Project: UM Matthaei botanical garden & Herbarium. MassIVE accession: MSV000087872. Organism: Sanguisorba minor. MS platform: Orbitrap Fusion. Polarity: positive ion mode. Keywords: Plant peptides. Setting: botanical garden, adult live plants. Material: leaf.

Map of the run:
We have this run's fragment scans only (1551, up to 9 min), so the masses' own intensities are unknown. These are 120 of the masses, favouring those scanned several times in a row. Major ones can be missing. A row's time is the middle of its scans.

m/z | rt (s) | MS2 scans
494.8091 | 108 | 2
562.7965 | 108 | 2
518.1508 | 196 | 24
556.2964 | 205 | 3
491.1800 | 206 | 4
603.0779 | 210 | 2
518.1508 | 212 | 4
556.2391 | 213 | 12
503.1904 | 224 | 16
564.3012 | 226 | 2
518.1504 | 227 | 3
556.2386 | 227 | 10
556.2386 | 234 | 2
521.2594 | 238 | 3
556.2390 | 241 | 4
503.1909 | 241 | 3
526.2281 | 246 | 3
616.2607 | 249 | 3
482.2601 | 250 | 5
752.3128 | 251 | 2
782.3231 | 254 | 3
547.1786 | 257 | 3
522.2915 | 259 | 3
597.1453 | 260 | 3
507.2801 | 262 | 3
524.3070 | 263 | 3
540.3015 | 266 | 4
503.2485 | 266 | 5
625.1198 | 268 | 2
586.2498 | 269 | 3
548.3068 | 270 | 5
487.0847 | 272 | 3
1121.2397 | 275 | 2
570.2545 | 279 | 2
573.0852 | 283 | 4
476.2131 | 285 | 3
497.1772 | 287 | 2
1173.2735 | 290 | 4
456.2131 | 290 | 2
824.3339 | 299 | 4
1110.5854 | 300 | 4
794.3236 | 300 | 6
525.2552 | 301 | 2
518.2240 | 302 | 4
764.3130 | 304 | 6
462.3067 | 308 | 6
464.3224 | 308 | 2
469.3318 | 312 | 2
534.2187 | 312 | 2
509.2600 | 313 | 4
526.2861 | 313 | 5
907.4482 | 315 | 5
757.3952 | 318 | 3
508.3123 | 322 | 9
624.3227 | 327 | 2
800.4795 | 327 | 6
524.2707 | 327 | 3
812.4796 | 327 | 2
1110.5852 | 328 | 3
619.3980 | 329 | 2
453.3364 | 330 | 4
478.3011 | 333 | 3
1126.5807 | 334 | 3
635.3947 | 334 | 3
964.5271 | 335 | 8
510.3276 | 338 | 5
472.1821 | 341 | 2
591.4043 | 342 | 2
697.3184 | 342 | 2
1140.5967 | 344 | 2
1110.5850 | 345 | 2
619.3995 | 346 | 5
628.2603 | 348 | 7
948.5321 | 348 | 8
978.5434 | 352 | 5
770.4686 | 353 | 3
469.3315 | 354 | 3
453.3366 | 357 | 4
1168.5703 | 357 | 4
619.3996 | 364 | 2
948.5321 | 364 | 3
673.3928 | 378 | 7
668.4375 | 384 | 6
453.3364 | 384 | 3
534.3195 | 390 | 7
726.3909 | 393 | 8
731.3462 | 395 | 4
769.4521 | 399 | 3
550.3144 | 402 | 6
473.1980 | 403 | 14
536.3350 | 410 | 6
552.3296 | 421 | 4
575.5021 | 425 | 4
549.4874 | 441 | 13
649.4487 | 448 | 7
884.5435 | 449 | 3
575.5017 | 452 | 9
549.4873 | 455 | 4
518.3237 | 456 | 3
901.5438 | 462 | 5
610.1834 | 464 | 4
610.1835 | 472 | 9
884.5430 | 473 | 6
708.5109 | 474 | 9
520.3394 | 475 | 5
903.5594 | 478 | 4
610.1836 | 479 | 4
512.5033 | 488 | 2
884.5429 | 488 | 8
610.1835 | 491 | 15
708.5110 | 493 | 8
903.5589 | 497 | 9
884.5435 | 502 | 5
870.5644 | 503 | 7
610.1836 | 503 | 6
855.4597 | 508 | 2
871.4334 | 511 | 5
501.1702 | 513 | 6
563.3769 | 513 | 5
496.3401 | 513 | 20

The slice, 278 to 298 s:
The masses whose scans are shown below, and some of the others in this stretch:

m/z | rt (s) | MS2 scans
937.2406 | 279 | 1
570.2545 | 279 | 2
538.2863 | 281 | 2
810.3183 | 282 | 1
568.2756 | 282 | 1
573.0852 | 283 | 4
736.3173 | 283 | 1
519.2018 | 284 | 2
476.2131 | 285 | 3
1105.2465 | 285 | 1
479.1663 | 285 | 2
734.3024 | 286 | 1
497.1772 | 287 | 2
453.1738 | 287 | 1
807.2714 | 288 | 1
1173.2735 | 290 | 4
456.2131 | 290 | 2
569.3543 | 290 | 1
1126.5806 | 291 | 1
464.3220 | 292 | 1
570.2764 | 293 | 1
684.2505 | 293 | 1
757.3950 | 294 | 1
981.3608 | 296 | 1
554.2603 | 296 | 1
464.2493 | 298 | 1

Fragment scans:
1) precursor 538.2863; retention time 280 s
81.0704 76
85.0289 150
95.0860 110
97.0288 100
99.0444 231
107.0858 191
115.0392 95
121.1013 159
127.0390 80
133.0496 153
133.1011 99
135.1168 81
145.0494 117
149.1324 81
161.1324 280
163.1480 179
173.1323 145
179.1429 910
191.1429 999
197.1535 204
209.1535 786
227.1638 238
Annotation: C24H44NO12+; most likely C24H40O12 as [M+NH4]+. No structure assigned. (p = 0.95).
Assigned peaks: 227.1638 C13H23O3+; 209.1535 C13H21O2+; 197.1535 C12H21O2+; 191.1429 C13H19O+; 179.1429 C12H19O+; 173.1323 C13H17+; 163.1480 C12H19+; 161.1324 C12H17+; 149.1324 C11H17+; 145.0494 C6H9O4+; 135.1168 C10H15+; 133.1011 C10H13+; 133.0496 C5H9O4+; 127.0390 C6H7O3+; 121.1013 C9H13+; 115.0392 C5H7O3+; 107.0858 C8H11+; 99.0444 C5H7O2+; 97.0288 C5H5O2+; 95.0860 C7H11+; 85.0289 C4H5O2+; 81.0704 C6H9+

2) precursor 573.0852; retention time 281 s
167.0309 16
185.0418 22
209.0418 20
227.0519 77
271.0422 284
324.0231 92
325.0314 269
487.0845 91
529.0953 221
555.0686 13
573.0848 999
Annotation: Level 3: C24H22O15 | [M+Na]+ | Quercetin 3-O-malonylglucoside or isomer | O=C(O)CC(=O)OCC1OC(Oc2c(-c3ccc(O)c(O)c3)oc3cc(O)cc(O)c3c2=O)C(O)C(O)C1O. Class: Flavonoids.
Assigned peaks: 573.0848 C24H22NaO15+ (precursor); 529.0953 C23H22NaO13+; 487.0845 C21H20NaO12+; 325.0314 C15H10NaO7+; 324.0231 C15H9NaO7+•; 271.0422 C9H12NaO8+; 227.0519 C8H12NaO6+; 185.0418 C6H10NaO5+; 167.0309 C6H8NaO4+

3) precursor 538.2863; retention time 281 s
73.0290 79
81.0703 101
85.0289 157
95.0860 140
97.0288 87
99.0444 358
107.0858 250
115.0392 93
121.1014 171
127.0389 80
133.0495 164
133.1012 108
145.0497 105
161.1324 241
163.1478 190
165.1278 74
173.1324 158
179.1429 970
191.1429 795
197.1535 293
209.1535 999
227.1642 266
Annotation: C24H44NO12+; most likely C24H40O12 as [M+NH4]+. No structure assigned. (p = 0.95).
Assigned peaks: 227.1642 C13H23O3+; 209.1535 C13H21O2+; 197.1535 C12H21O2+; 191.1429 C13H19O+; 179.1429 C12H19O+; 173.1324 C13H17+; 165.1278 C11H17O+; 163.1478 C12H19+; 161.1324 C12H17+; 145.0497 C6H9O4+; 133.1012 C10H13+; 133.0495 C5H9O4+; 127.0389 C6H7O3+; 121.1014 C9H13+; 115.0392 C5H7O3+; 107.0858 C8H11+; 99.0444 C5H7O2+; 97.0288 C5H5O2+; 95.0860 C7H11+; 85.0289 C4H5O2+; 81.0703 C6H9+; 73.0290 C3H5O2+

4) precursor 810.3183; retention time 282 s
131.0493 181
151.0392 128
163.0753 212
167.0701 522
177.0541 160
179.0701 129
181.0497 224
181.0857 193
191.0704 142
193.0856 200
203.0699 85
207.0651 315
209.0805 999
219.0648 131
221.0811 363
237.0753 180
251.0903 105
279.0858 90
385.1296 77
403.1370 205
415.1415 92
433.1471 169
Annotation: The ion is C38H52NO18+. (p = 0.99). Class: Lignan glycosides.
Assigned peaks: 433.1471 C32H19NO+•; 403.1370 C31H17N+•; 385.1296 C21H21O7+; 279.0858 C14H15O6+; 237.0753 C12H13O5+; 221.0811 C12H13O4+; 219.0648 C12H11O4+; 209.0805 C11H13O4+; 207.0651 C11H11O4+; 203.0699 C12H11O3+; 193.0856 C11H13O3+; 191.0704 C11H11O3+; 181.0857 C10H13O3+; 181.0497 C9H9O4+; 179.0701 C10H11O3+; 177.0541 C10H9O3+; 167.0701 C9H11O3+; 163.0753 C10H11O2+; 151.0392 C8H7O3+; 131.0493 C9H7O+

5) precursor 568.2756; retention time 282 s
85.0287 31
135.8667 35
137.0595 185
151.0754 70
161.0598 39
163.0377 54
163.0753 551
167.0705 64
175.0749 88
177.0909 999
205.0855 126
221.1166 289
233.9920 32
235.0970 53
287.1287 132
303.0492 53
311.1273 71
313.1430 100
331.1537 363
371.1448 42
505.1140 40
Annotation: Best ion formula, uncertain: C28H42NO11+. (p = 0.63).
Assigned peaks: 331.1537 C19H23O5+; 313.1430 C19H21O4+; 311.1273 C19H19O4+; 303.0492 C15H11O7+; 287.1287 C17H19O4+; 235.0970 C13H15O4+; 221.1166 C13H17O3+; 205.0855 C12H13O3+; 177.0909 C11H13O2+; 175.0749 C11H11O2+; 167.0705 C9H11O3+; 163.0753 C10H11O2+; 151.0754 C9H11O2+; 137.0595 C8H9O2+

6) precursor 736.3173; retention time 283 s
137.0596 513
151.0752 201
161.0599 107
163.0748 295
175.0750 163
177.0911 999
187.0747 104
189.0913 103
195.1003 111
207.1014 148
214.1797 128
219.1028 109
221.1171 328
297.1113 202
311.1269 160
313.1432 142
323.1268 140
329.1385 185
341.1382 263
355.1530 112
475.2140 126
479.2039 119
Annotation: C36H50NO15+; most likely C36H46O15 as [M+NH4]+. No structure assigned. (p = 0.95).
Assigned peaks: 355.1530 C21H23O5+; 341.1382 C20H21O5+; 329.1385 C19H21O5+; 323.1268 C20H19O4+; 313.1432 C19H21O4+; 311.1269 C19H19O4+; 297.1113 C18H17O4+; 221.1171 C13H17O3+; 219.1028 C13H15O3+; 214.1797 C12H24NO2+; 207.1014 C12H15O3+; 189.0913 C12H13O2+; 187.0747 C12H11O2+; 177.0911 C11H13O2+; 175.0750 C11H11O2+; 163.0748 C10H11O2+; 161.0599 C10H9O2+; 151.0752 C9H11O2+; 137.0596 C8H9O2+

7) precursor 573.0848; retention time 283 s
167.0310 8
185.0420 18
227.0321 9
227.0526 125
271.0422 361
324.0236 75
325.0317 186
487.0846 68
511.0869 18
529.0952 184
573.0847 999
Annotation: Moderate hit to Quercetin 3-O-malonylglucoside, O=C(O)CC(=O)OCC1OC(Oc2c(-c3ccc(O)c(O)c3)oc3cc(O)cc(O)c3c2=O)C(O)C(O)C1O; C24H22O15 as [M+Na]+. The formula is firmer than the structure. Compound class: Phenylpropanoids and polyketides / Flavonoids.
Assigned peaks: 573.0847 C24H22NaO15+ (precursor); 529.0952 C23H22NaO13+; 487.0846 C21H20NaO12+; 325.0317 C15H10NaO7+; 324.0236 C15H9NaO7+•; 271.0422 C9H12NaO8+; 227.0526 C8H12NaO6+; 185.0420 C6H10NaO5+; 167.0310 C6H8NaO4+

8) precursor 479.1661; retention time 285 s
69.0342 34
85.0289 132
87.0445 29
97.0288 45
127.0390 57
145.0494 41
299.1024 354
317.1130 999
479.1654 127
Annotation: C22H27N2O10+; most likely C22H26N2O10 as [M+H]+. No structure assigned. (p = 0.73).
Assigned peaks: 479.1654 C22H27N2O10+ (precursor); 317.1130 C16H17N2O5+; 299.1024 C16H15N2O4+; 145.0494 C6H9O4+; 127.0390 C6H7O3+; 97.0288 C5H5O2+; 85.0289 C4H5O2+

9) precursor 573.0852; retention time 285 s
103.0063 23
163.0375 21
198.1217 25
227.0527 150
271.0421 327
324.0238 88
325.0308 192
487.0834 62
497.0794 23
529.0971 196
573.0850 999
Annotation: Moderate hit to Quercetin 3-O-malonylglucoside, O=C(O)CC(=O)OCC1OC(Oc2c(-c3ccc(O)c(O)c3)oc3cc(O)cc(O)c3c2=O)C(O)C(O)C1O; C24H22O15 as [M+Na]+. The formula is firmer than the structure. Class: Phenylpropanoids and polyketides > Flavonoids.
Assigned peaks: 573.0850 C24H22NaO15+ (precursor); 529.0971 C23H22NaO13+; 487.0834 C21H20NaO12+; 325.0308 C15H10NaO7+; 324.0238 C15H9NaO7+•; 271.0421 C9H12NaO8+; 227.0527 C8H12NaO6+

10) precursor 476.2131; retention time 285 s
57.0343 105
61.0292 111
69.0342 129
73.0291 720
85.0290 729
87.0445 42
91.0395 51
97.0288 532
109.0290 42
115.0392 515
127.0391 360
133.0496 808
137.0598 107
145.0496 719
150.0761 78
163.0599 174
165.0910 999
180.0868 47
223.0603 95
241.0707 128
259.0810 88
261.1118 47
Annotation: Level 3: related to the [M+NH4]+ ion of Phenylethyl primeveroside, OC1COC(OCC2OC(OCCc3ccccc3)C(O)C(O)C2O)C(O)C1O, with +C2H2O (+42.0106 Da). Ion C21H34NO11+, neutral C21H30O11. The scaffold is a hypothesis.
Assigned peaks: 261.1118 C15H17O4+; 259.0810 C11H15O7+; 241.0707 C11H13O6+; 223.0603 C11H11O5+; 180.0868 C6H14NO5+; 165.0910 C10H13O2+; 163.0599 C6H11O5+; 150.0761 C5H12NO4+; 145.0496 C6H9O4+; 133.0496 C5H9O4+; 127.0391 C6H7O3+; 115.0392 C5H7O3+; 109.0290 C6H5O2+; 97.0288 C5H5O2+; 91.0395 C3H7O3+; 87.0445 C4H7O2+; 85.0290 C4H5O2+; 73.0291 C3H5O2+; 69.0342 C4H5O+; 61.0292 C2H5O2+; 57.0343 C3H5O+

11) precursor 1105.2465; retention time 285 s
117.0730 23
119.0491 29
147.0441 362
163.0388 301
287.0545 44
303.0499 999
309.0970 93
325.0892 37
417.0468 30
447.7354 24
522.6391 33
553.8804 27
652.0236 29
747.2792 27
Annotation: C47H54KO28+; most likely C47H54O28 as [M+K]+. No structure assigned. (p = 0.82).
Assigned peaks: 309.0970 C15H17O7+; 303.0499 C15H11O7+; 163.0388 C9H7O3+; 147.0441 C9H7O2+
Possible structures for C47H54O28 [M+K]+ (probability): CC1OC(OCC2OC(Oc3c(-c4ccc(O)c(O)c4)oc4cc(O)cc(O)c4c3=O)C(OC3OC(CO)C(O)C(O)C3O)C(O)C2O)C(OC(=O)C=Cc2ccc(O)c(O)c2)C(OC2OCC(O)C(O)C2O)C1O, p=17%; something else, p=83%

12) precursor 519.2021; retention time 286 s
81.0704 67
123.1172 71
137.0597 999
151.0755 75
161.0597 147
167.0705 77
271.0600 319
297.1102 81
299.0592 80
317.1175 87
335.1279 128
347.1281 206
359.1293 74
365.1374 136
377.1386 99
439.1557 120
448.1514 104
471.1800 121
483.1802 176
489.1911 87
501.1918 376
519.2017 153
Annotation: The ion is C30H31O8+. (p = 0.93).
Assigned peaks: 519.2017 C30H31O8+ (precursor); 501.1918 C30H29O7+; 489.1911 C29H29O7+; 483.1802 C30H27O6+; 471.1800 C29H27O6+; 448.1514 C26H24O7+•; 439.1557 C28H23O5+; 377.1386 C23H21O5+; 365.1374 C22H21O5+; 359.1293 C23H19O4+; 347.1281 C22H19O4+; 335.1279 C21H19O4+; 317.1175 C21H17O3+; 271.0600 C15H11O5+; 167.0705 C9H11O3+; 161.0597 C10H9O2+; 151.0755 C9H11O2+; 137.0597 C8H9O2+; 123.1172 C9H15+; 81.0704 C6H9+

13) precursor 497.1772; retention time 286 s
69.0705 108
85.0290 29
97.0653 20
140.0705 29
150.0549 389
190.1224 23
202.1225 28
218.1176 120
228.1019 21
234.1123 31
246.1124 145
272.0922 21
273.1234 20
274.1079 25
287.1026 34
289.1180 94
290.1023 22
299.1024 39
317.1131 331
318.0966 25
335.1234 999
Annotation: C22H29N2O11+; most likely C22H28N2O11 as [M+H]+. No structure assigned. (p = 0.72).
Assigned peaks: 335.1234 C16H19N2O6+; 317.1131 C16H17N2O5+; 289.1180 C15H17N2O4+; 246.1124 C14H16NO3+; 218.1176 C13H16NO2+; 150.0549 C8H8NO2+; 69.0705 C5H9+

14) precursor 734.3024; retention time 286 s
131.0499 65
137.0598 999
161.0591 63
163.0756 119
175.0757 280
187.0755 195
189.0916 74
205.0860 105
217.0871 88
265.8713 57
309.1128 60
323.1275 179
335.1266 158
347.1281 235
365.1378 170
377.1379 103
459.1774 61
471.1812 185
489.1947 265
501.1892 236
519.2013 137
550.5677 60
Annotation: C36H48NO15+; most likely C36H44O15 as [M+NH4]+. No structure assigned. (p = 0.90).
Assigned peaks: 377.1379 C23H21O5+; 365.1378 C22H21O5+; 347.1281 C22H19O4+; 335.1266 C21H19O4+; 323.1275 C20H19O4+; 309.1128 C19H17O4+; 217.0871 C13H13O3+; 205.0860 C12H13O3+; 189.0916 C12H13O2+; 187.0755 C12H11O2+; 175.0757 C11H11O2+; 163.0756 C10H11O2+; 161.0591 C10H9O2+; 137.0598 C8H9O2+; 131.0499 C9H7O+

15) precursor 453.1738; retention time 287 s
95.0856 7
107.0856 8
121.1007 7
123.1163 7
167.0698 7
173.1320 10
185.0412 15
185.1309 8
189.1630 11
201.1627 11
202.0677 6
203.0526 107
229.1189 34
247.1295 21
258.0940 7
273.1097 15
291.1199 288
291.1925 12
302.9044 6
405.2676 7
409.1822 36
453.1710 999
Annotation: C20H30NaO10+; most likely C20H30O10 as [M+Na]+. No structure assigned. (p = 0.97).
Assigned peaks: 453.1710 C20H30NaO10+ (precursor); 409.1822 C19H30NaO8+; 291.1925 C16H28NaO3+; 291.1199 C14H20NaO5+; 273.1097 C14H18NaO4+; 203.0526 C6H12NaO6+

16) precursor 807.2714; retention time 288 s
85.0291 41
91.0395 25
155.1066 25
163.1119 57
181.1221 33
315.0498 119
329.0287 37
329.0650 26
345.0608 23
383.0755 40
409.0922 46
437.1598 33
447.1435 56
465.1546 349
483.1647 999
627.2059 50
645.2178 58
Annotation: C38H47O19+; most likely C38H46O19 as [M+H]+. No structure assigned. (p = 0.77).
Assigned peaks: 645.2178 C32H37O14+; 627.2059 C32H35O13+; 483.1647 C26H27O9+; 465.1546 C26H25O8+; 447.1435 C26H23O7+; 409.0922 C22H17O8+; 383.0755 C20H15O8+; 315.0498 C16H11O7+; 163.1119 C11H15O+; 85.0291 C4H5O2+

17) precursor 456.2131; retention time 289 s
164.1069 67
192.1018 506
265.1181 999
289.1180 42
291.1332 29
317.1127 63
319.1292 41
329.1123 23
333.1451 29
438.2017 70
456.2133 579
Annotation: The ion is C24H30N3O6+. (p = 0.96).
Assigned peaks: 456.2133 C24H30N3O6+ (precursor); 438.2017 C24H28N3O5+; 319.1292 C16H19N2O5+; 317.1127 C16H17N2O5+; 289.1180 C15H17N2O4+; 265.1181 C13H17N2O4+; 192.1018 C11H14NO2+; 164.1069 C10H14NO+

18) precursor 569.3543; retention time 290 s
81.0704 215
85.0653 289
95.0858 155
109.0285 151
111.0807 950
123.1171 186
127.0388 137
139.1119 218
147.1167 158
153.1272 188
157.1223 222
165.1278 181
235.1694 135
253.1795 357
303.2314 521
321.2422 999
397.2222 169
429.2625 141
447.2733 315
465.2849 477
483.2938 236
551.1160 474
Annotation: By mass alone: 165.1278 C11H17O+, 147.1167 C11H15+, 139.1119 C9H15O+, 123.1171 C9H15+, 111.0807 C7H11O+, 109.0285 C6H5O2+, 95.0858 C7H11+, 85.0653 C5H9O+, 81.0704 C6H9+.

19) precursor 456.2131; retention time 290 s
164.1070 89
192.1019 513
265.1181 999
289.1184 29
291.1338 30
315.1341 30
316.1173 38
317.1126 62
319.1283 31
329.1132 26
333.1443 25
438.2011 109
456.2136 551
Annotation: The ion is C24H30N3O6+. (p = 0.96).
Assigned peaks: 456.2136 C24H30N3O6+ (precursor); 438.2011 C24H28N3O5+; 317.1126 C16H17N2O5+; 265.1181 C13H17N2O4+; 192.1019 C11H14NO2+; 164.1070 C10H14NO+

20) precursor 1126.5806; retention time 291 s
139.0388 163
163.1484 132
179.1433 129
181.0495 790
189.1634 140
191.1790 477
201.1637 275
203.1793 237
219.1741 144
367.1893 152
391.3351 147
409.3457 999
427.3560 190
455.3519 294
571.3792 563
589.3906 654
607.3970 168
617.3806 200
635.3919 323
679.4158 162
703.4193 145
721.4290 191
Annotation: By mass alone: 163.1484 C12H19+.

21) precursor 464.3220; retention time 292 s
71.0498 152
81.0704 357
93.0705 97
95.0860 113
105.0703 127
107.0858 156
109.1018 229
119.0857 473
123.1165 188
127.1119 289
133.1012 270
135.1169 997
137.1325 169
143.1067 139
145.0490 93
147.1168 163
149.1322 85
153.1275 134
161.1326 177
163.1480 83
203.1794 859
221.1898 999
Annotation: C23H46NO8+; most likely C23H42O8 as [M+NH4]+. No structure assigned. (p = 0.97).
Assigned peaks: 221.1898 C15H25O+; 203.1794 C15H23+; 163.1480 C12H19+; 161.1326 C12H17+; 153.1275 C10H17O+; 149.1322 C11H17+; 147.1168 C11H15+; 145.0490 C6H9O4+; 143.1067 C8H15O2+; 137.1325 C10H17+; 135.1169 C10H15+; 133.1012 C10H13+; 127.1119 C8H15O+; 123.1165 C9H15+; 119.0857 C9H11+; 109.1018 C8H13+; 107.0858 C8H11+; 105.0703 C8H9+; 95.0860 C7H11+; 93.0705 C7H9+; 81.0704 C6H9+; 71.0498 C4H7O+

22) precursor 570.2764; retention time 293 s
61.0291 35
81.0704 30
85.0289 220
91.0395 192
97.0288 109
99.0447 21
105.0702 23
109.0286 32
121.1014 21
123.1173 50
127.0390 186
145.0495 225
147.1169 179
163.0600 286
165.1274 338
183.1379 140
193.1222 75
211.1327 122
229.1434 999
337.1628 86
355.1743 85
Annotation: Best ion formula, uncertain: C24H44NO14+. (p = 0.51).
Assigned peaks: 229.1434 C12H21O4+; 211.1327 C12H19O3+; 193.1222 C12H17O2+; 183.1379 C11H19O2+; 165.1274 C11H17O+; 163.0600 C6H11O5+; 147.1169 C11H15+; 145.0495 C6H9O4+; 127.0390 C6H7O3+; 123.1173 C9H15+; 97.0288 C5H5O2+; 91.0395 C3H7O3+; 85.0289 C4H5O2+

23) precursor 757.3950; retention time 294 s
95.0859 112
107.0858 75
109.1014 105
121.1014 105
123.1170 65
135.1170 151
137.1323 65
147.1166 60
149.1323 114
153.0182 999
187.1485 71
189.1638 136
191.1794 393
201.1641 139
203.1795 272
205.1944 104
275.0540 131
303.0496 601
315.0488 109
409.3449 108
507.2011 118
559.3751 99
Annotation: By mass alone: 149.1323 C11H17+, 147.1166 C11H15+, 137.1323 C10H17+, 135.1170 C10H15+, 123.1170 C9H15+, 121.1014 C9H13+, 109.1014 C8H13+, 107.0858 C8H11+, 95.0859 C7H11+.

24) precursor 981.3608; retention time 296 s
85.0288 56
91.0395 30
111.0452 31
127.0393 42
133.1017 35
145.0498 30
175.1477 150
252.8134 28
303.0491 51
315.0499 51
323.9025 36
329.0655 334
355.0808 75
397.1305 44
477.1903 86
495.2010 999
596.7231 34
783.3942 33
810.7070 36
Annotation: C47H57N4O19+; most likely C47H56N4O19 as [M+H]+. No structure assigned. This scan alone may not settle the call. (p = 0.75).
Assigned peaks: 477.1903 C28H29O7+; 355.0808 C19H15O7+; 329.0655 C17H13O7+; 315.0499 C16H11O7+; 175.1477 C13H19+; 127.0393 C6H7O3+; 85.0288 C4H5O2+

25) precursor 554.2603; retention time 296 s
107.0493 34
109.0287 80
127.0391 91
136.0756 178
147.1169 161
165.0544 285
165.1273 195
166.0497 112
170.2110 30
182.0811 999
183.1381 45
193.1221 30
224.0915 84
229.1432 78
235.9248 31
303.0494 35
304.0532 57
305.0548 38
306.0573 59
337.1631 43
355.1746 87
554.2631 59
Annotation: Best ion formula, uncertain: C27H40NO11+. (p = 0.68).
Assigned peaks: 554.2631 C27H40NO11+ (precursor); 355.1746 C18H27O7+; 229.1432 C12H21O4+; 224.0915 C11H14NO4+; 183.1381 C11H19O2+; 182.0811 C9H12NO3+; 166.0497 C8H8NO3+; 165.1273 C11H17O+; 165.0544 C9H9O3+; 147.1169 C11H15+; 136.0756 C8H10NO+; 127.0391 C6H7O3+; 109.0287 C6H5O2+

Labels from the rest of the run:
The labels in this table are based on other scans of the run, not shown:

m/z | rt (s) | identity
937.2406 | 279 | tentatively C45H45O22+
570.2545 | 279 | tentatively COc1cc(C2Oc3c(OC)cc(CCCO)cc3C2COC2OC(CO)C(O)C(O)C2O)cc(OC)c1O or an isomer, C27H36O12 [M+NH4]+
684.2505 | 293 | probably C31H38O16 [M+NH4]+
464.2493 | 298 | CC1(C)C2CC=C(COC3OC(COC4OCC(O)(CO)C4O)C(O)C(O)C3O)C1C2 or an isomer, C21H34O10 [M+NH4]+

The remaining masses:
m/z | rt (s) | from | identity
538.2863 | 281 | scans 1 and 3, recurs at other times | probably C24H40O12 [M+NH4]+ (perhaps background, or a peak's tail)
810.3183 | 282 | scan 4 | C38H52NO18+
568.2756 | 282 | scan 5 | tentatively C28H42NO11+
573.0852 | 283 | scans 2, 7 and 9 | tentatively Quercetin 3-O-malonylglucoside or an isomer, C24H22O15 [M+Na]+
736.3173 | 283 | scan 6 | probably C36H46O15 [M+NH4]+
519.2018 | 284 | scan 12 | C30H31O8+
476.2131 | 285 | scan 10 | probably C21H30O11 [M+NH4]+
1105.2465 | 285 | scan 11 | probably C47H54O28 [M+K]+
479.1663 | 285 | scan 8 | probably C22H26N2O10 [M+H]+
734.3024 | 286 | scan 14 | probably C36H44O15 [M+NH4]+
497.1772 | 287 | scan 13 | probably C22H28N2O11 [M+H]+
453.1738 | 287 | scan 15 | probably C20H30O10 [M+Na]+
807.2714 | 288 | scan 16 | probably C38H46O19 [M+H]+
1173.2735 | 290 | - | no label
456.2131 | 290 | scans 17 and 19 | C24H30N3O6+
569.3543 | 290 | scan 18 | no label
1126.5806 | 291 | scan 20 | no label
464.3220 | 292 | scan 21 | probably C23H42O8 [M+NH4]+
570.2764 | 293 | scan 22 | tentatively C24H44NO14+
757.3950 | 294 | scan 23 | no label
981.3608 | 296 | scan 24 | probably C47H56N4O19 [M+H]+
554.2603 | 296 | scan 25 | tentatively C27H40NO11+